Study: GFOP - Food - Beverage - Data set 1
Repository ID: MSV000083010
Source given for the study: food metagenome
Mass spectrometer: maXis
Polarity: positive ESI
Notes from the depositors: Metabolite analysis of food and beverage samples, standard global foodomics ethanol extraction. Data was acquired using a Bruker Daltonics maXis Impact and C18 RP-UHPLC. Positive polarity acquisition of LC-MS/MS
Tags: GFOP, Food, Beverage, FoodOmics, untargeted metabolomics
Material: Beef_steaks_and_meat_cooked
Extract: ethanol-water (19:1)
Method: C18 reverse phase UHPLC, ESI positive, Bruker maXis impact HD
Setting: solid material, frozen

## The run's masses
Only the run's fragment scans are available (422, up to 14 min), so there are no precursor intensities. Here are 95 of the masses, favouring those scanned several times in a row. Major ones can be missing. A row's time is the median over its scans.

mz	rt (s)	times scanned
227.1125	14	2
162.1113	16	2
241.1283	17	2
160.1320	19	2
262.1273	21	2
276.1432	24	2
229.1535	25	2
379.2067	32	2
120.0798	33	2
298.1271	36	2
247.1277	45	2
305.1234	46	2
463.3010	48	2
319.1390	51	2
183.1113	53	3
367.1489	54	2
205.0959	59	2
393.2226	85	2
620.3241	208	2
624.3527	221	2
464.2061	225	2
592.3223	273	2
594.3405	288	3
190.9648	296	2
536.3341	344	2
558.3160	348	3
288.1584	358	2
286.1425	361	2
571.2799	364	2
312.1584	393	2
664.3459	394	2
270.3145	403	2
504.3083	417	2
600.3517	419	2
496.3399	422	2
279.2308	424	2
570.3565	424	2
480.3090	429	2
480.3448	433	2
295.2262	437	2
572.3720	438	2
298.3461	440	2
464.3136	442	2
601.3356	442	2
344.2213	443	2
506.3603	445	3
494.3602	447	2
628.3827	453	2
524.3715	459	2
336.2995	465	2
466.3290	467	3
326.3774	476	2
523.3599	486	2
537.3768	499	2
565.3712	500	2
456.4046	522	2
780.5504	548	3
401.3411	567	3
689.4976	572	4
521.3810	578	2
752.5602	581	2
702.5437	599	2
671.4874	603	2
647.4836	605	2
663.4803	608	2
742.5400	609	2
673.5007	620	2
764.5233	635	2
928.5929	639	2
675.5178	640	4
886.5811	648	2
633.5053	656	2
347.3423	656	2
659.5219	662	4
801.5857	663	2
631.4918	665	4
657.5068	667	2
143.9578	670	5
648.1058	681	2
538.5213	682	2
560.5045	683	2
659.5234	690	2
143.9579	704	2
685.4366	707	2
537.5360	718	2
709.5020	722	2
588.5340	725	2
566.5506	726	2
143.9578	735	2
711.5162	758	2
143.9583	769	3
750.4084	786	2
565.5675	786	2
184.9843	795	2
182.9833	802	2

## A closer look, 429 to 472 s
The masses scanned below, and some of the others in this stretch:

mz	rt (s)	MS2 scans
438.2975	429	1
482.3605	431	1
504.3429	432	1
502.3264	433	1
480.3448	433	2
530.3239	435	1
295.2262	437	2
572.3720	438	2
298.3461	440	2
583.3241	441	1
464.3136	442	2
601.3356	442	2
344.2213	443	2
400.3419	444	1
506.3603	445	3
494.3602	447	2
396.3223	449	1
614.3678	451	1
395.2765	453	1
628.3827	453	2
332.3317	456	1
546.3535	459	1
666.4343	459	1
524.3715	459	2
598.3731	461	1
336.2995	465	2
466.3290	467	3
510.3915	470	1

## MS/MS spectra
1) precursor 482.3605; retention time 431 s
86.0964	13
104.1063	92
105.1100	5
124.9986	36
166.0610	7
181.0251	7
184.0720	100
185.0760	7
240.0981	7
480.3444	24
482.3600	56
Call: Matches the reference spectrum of LPC O-16:0: C24H52NO6P, ion [M+H]+. Class: ether lysophosphatidylcholine.
Fragment ions:
86.0964 = C5H12N+
104.1063 = C5H14NO+
124.9986 = C2H6O4P+
166.0610 = C5H13NO3P+
482.3600 = C24H53NO6P+ precursor

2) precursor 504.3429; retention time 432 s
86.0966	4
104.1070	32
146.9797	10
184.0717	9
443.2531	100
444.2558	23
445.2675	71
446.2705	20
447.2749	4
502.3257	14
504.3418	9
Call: Appears at about the same time as scan 1, and the two masses fit one molecule, C24H52NO6P, as [M+H]+ there and [M+Na]+ here. The ion is then C24H52NNaO6P+.

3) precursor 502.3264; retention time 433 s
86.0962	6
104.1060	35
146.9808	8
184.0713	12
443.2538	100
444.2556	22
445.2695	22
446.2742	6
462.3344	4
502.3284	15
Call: [M+Na]+ of C24H50NO6P. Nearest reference: LPC O-16:1; the fit is partial. Compound class: ether lysophosphatidylcholine.
Fragment ions:
86.0962 = C5H12N+
104.1060 = C5H14NO+
146.9808 = C2H5NaO4P+
443.2538 = C21H41NaO6P+ loss of C3H9N
502.3284 = C24H50NNaO6P+ precursor

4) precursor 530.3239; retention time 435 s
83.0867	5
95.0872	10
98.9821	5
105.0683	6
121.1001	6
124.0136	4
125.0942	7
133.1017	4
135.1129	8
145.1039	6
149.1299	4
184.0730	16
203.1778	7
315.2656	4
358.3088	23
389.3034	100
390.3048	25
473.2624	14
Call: Ion formula C27H49NO7P+; adduct and structure open. (p = 1.00). Likely class: Glycerophospholipids.
Fragment ions:
83.0867 = C6H11+
98.9821 = H4O4P+
105.0683 = C8H9+
121.1001 = C9H13+
124.0136 = C2H7NO3P+
125.0942 = C8H13O+
133.1017 = C10H13+
149.1299 = C11H17+
203.1778 = C15H23+
315.2656 = C22H35O+
358.3088 = C24H40NO+
389.3034 = C25H41O3+
473.2624 = C24H42O7P+ loss of C3H7N

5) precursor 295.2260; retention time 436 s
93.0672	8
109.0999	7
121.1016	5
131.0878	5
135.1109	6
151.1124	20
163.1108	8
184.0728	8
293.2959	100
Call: Ion formula C18H31O3+; adduct and structure open. A better scan would help confirm this. Much of the strong signal is not assigned to this ion.

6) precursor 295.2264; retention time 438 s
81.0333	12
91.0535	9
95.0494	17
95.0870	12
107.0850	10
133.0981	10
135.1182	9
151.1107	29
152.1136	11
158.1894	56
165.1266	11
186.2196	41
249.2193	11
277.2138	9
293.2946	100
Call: Ion formula C18H31O3+; adduct and structure open. A better scan would help confirm this. Much of the strong signal is not assigned to this ion.

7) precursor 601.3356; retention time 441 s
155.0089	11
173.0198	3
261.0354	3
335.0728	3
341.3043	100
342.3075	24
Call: Probably LPI 18:0, C27H53O12P, as [M+H]+. (p = 0.78).
Fragment ions:
155.0089 = C3H8O5P+
341.3043 = C21H41O3+

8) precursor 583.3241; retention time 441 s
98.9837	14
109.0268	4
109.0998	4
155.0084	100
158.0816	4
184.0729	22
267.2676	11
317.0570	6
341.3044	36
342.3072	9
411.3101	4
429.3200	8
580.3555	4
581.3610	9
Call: Probably LPI 18:0, C27H53O12P, as [M+H-H2O]+. (p = 0.76).
Fragment ions:
98.9837 = H4O4P+
109.0998 = C8H13+
155.0084 = C3H8O5P+
267.2676 = C18H35O+
341.3044 = C21H41O3+
429.3200 = C24H45O6+

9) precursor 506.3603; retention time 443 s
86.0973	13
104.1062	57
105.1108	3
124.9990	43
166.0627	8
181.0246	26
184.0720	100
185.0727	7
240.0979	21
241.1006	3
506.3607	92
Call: A weak lead: LPC O-18:2, C26H52NO6P, [M+H]+. (p = 0.51).
Fragment ions:
86.0973 = C5H12N+
104.1062 = C5H14NO+
124.9990 = C2H6O4P+
181.0246 = C5H10O5P+
506.3607 = C26H53NO6P+ precursor

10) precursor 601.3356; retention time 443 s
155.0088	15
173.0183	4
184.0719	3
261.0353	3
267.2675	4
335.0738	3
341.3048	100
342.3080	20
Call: Probably LPI 18:0, C27H53O12P, as [M+H]+. (p = 0.78).
Fragment ions:
155.0088 = C3H8O5P+
341.3048 = C21H41O3+

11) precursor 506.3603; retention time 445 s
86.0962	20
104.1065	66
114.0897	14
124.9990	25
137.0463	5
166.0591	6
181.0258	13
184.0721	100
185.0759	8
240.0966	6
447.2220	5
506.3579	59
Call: A weak lead: LPC O-18:2, C26H52NO6P, [M+H]+. (p = 0.51).
Fragment ions:
86.0962 = C5H12N+
104.1065 = C5H14NO+
114.0897 = C6H12NO+
124.9990 = C2H6O4P+
240.0966 = C8H19NO5P+
506.3579 = C26H53NO6P+ precursor

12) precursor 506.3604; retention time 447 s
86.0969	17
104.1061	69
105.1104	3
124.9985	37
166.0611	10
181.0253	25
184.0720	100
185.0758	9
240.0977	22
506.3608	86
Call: A weak lead: LPC O-18:2, C26H52NO6P, [M+H]+. (p = 0.51).
Fragment ions:
86.0969 = C5H12N+
104.1061 = C5H14NO+
124.9985 = C2H6O4P+
166.0611 = C5H13NO3P+
240.0977 = C8H19NO5P+
506.3608 = C26H53NO6P+ precursor

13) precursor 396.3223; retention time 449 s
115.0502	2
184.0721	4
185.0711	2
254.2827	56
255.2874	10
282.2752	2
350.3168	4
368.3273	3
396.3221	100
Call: Formula candidates: C22H42N3O3+ 0.87. The first would be C22H41N3O3 as [M+H]+. Under C22H42N3O3+: assigned product ions: 368.3273 C21H42N3O2+, 350.3168 C21H40N3O+, 282.2752 C18H36NO+, 254.2827 C17H36N+. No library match.

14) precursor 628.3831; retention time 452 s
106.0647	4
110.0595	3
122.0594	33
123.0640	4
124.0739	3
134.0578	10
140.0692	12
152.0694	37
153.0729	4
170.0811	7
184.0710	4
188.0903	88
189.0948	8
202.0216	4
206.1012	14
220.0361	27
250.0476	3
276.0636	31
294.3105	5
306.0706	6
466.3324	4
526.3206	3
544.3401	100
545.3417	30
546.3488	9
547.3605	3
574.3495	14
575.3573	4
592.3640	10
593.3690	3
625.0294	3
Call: Mass differences fit 3 H2O to 574.3495. Formula candidates: C36H54NO8+ 0.24. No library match.

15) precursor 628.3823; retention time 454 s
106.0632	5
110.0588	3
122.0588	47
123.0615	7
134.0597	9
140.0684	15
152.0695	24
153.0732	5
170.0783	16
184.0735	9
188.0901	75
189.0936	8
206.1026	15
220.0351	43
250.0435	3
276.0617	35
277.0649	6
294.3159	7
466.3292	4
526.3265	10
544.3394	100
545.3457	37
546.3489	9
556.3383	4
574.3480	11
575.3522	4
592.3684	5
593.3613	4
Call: Mass differences fit 3 H2O to 574.3480. Formula candidates: C36H54NO8+ 0.73. The first would be C36H53NO8 as [M+H]+. Under C36H54NO8+: fragment formulas: 574.3480 C36H48NO5+, 556.3383 C36H46NO4+, 544.3394 C35H46NO4+, 526.3265 C35H44NO3+, 466.3292 C30H44NO3+, 294.3159 C20H40N+, 276.0617 C17H10NO3+, 206.1026 C8H16NO5+, 188.0901 C8H14NO4+, 170.0783 C8H12NO3+, 152.0695 C8H10NO2+, 140.0684 C7H10NO2+, 134.0597 C8H8NO+, 122.0588 C7H8NO+, 106.0632 C7H8N+. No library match.

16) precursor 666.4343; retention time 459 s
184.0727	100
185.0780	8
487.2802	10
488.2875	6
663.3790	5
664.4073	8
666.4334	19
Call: A weak lead: PC 25:1;O2, C33H64NO10P, [M+H]+. (p = 0.78)

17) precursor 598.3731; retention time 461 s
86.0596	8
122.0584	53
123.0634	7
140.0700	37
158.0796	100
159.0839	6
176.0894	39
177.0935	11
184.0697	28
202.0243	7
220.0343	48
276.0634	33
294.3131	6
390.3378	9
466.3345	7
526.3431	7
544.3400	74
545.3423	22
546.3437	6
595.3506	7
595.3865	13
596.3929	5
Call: Mass differences fit 3 H2O to 544.3400. Small ions: 86.0596 C4H8NO+. No confident formula. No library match.

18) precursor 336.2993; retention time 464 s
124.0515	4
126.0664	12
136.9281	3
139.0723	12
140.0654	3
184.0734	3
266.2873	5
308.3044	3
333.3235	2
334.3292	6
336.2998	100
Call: Best ion formula, uncertain: C20H38N3O+. A better scan would help confirm this. (p = 0.72).
Fragment ions:
126.0664 = C5H8N3O+
308.3044 = C19H38N3+ loss of CO
336.2998 = C20H38N3O+ precursor

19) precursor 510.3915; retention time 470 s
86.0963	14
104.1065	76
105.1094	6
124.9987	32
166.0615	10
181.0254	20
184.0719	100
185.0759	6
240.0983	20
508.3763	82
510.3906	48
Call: Likely formula C26H56NO6P ([M+H]+, ion C26H57NO6P+). (p = 0.98). Likely class: Glycerophospholipids.
Fragment ions:
86.0963 = C5H12N+
104.1065 = C5H14NO+
124.9987 = C2H6O4P+
166.0615 = C5H13NO3P+
510.3906 = C26H57NO6P+ precursor

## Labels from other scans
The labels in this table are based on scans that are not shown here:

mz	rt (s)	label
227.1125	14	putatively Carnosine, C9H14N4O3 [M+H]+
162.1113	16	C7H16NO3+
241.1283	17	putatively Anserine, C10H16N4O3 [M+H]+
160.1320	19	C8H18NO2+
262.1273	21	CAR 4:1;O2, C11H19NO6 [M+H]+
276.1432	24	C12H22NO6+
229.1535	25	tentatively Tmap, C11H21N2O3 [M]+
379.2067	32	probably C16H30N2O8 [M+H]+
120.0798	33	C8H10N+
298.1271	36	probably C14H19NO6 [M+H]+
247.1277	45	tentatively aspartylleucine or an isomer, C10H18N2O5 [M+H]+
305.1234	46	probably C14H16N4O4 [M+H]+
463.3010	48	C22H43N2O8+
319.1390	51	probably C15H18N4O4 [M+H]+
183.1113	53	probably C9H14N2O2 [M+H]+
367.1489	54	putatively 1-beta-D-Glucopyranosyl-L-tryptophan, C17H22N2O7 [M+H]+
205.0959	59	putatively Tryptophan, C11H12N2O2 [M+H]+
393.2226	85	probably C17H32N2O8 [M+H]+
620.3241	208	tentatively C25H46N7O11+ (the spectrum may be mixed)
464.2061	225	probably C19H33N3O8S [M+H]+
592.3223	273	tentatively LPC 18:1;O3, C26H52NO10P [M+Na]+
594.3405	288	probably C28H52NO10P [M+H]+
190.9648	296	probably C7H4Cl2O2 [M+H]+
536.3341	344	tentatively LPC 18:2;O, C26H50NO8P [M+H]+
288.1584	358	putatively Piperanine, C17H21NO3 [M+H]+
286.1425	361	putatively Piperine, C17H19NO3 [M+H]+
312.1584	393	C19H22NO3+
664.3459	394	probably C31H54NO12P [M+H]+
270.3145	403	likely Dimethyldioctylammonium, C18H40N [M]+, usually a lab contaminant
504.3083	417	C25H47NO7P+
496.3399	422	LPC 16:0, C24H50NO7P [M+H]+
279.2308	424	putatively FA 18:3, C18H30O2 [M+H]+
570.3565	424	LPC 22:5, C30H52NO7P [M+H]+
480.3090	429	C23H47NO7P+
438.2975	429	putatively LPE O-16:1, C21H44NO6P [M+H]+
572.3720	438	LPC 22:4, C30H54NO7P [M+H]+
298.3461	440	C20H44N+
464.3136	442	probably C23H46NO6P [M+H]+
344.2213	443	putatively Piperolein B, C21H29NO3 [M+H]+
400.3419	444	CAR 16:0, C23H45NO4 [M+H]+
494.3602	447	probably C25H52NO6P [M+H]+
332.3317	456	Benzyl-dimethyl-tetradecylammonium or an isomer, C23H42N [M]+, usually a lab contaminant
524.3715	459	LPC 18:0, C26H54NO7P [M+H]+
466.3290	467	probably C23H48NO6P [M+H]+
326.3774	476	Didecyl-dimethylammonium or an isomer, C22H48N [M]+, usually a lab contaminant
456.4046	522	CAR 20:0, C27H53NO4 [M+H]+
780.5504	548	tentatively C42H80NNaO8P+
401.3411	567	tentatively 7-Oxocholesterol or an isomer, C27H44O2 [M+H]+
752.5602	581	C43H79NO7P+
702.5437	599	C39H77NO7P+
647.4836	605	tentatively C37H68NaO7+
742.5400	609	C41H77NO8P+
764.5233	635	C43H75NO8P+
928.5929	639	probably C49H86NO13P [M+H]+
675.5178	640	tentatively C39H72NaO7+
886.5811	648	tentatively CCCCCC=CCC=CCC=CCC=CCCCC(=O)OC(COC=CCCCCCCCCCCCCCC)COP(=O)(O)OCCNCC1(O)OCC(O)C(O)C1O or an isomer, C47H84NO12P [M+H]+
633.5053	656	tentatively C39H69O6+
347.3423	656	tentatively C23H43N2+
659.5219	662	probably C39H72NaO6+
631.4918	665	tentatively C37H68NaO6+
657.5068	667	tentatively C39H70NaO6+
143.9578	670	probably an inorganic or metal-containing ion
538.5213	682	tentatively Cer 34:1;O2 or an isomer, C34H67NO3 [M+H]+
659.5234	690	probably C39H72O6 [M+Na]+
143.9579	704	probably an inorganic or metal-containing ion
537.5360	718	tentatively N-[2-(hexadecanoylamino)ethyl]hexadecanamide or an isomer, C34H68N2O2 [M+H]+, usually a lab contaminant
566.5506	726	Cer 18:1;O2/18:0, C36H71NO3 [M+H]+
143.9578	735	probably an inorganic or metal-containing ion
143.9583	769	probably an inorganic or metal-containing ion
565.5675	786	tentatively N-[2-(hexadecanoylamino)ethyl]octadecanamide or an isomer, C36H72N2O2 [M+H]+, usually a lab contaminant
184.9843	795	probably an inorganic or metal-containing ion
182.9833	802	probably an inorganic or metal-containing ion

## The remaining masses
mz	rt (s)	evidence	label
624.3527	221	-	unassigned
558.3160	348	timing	probably [M+Na]+ of the molecule that gives 536.3341 (tentatively LPC 18:2;O)
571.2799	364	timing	probably [2M+H]+ of the molecule that gives 286.1425 (putatively Piperine)
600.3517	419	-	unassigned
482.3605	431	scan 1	putatively LPC O-16:0, C24H52NO6P [M+H]+
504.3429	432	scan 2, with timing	probably [M+Na]+ of the molecule that gives 482.3605 (putatively LPC O-16:0)
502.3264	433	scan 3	tentatively LPC O-16:1 or an isomer, C24H50NO6P [M+Na]+
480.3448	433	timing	probably [M+H]+ of the molecule that gives 502.3264 (tentatively LPC O-16:1 or an isomer)
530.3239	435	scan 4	C27H49NO7P+
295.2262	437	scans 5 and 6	probably C18H31O3+ (the spectrum may be mixed)
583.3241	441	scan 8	likely LPI 18:0, C27H53O12P [M+H-H2O]+
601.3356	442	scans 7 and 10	likely LPI 18:0, C27H53O12P [M+H]+
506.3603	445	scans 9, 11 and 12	tentatively LPC O-18:2, C26H52NO6P [M+H]+
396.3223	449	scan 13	unassigned
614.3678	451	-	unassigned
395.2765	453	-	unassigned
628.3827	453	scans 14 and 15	unassigned
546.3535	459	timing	probably [M+Na]+ of the molecule that gives 524.3715 (LPC 18:0)
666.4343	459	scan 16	tentatively PC 25:1;O2, C33H64NO10P [M+H]+
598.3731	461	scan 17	unassigned
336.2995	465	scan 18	tentatively C20H38N3O+
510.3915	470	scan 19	probably C26H56NO6P [M+H]+
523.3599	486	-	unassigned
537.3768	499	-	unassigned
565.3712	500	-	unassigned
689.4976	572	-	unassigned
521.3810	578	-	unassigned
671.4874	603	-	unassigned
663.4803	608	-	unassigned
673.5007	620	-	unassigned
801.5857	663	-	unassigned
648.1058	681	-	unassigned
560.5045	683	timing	probably [M+Na]+ of the molecule that gives 538.5213 (tentatively Cer 34:1;O2 or an isomer)
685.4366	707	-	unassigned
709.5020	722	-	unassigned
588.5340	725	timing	probably [M+Na]+ of the molecule that gives 566.5506 (Cer 18:1;O2/18:0)
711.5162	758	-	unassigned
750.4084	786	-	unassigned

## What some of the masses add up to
- At 344 s, 2 masses probably come from one molecule, tentatively LPC 18:2;O (C26H50NO8P): 536.3341 [M+H]+ and 558.3160 [M+Na]+.
- At 361 s, 2 masses probably come from one molecule, putatively Piperine (C17H19NO3): 286.1425 [M+H]+ and 571.2799 [2M+H]+.
- At 431 s, 2 masses probably come from one molecule, putatively LPC O-16:0 (C24H52NO6P): 482.3605 [M+H]+ and 504.3429 [M+Na]+.
- At 433 s, 2 masses probably come from one molecule, tentatively LPC O-16:1 or an isomer (C24H50NO6P): 502.3264 [M+Na]+ and 480.3448 [M+H]+.
- At 459 s, 2 masses probably come from one molecule, LPC 18:0 (C26H54NO7P): 524.3715 [M+H]+ and 546.3535 [M+Na]+.
- At 682 s, 2 masses probably come from one molecule, tentatively Cer 34:1;O2 or an isomer (C34H67NO3): 538.5213 [M+H]+ and 560.5045 [M+Na]+.
- At 726 s, 2 masses probably come from one molecule, Cer 18:1;O2/18:0 (C36H71NO3): 566.5506 [M+H]+ and 588.5340 [M+Na]+.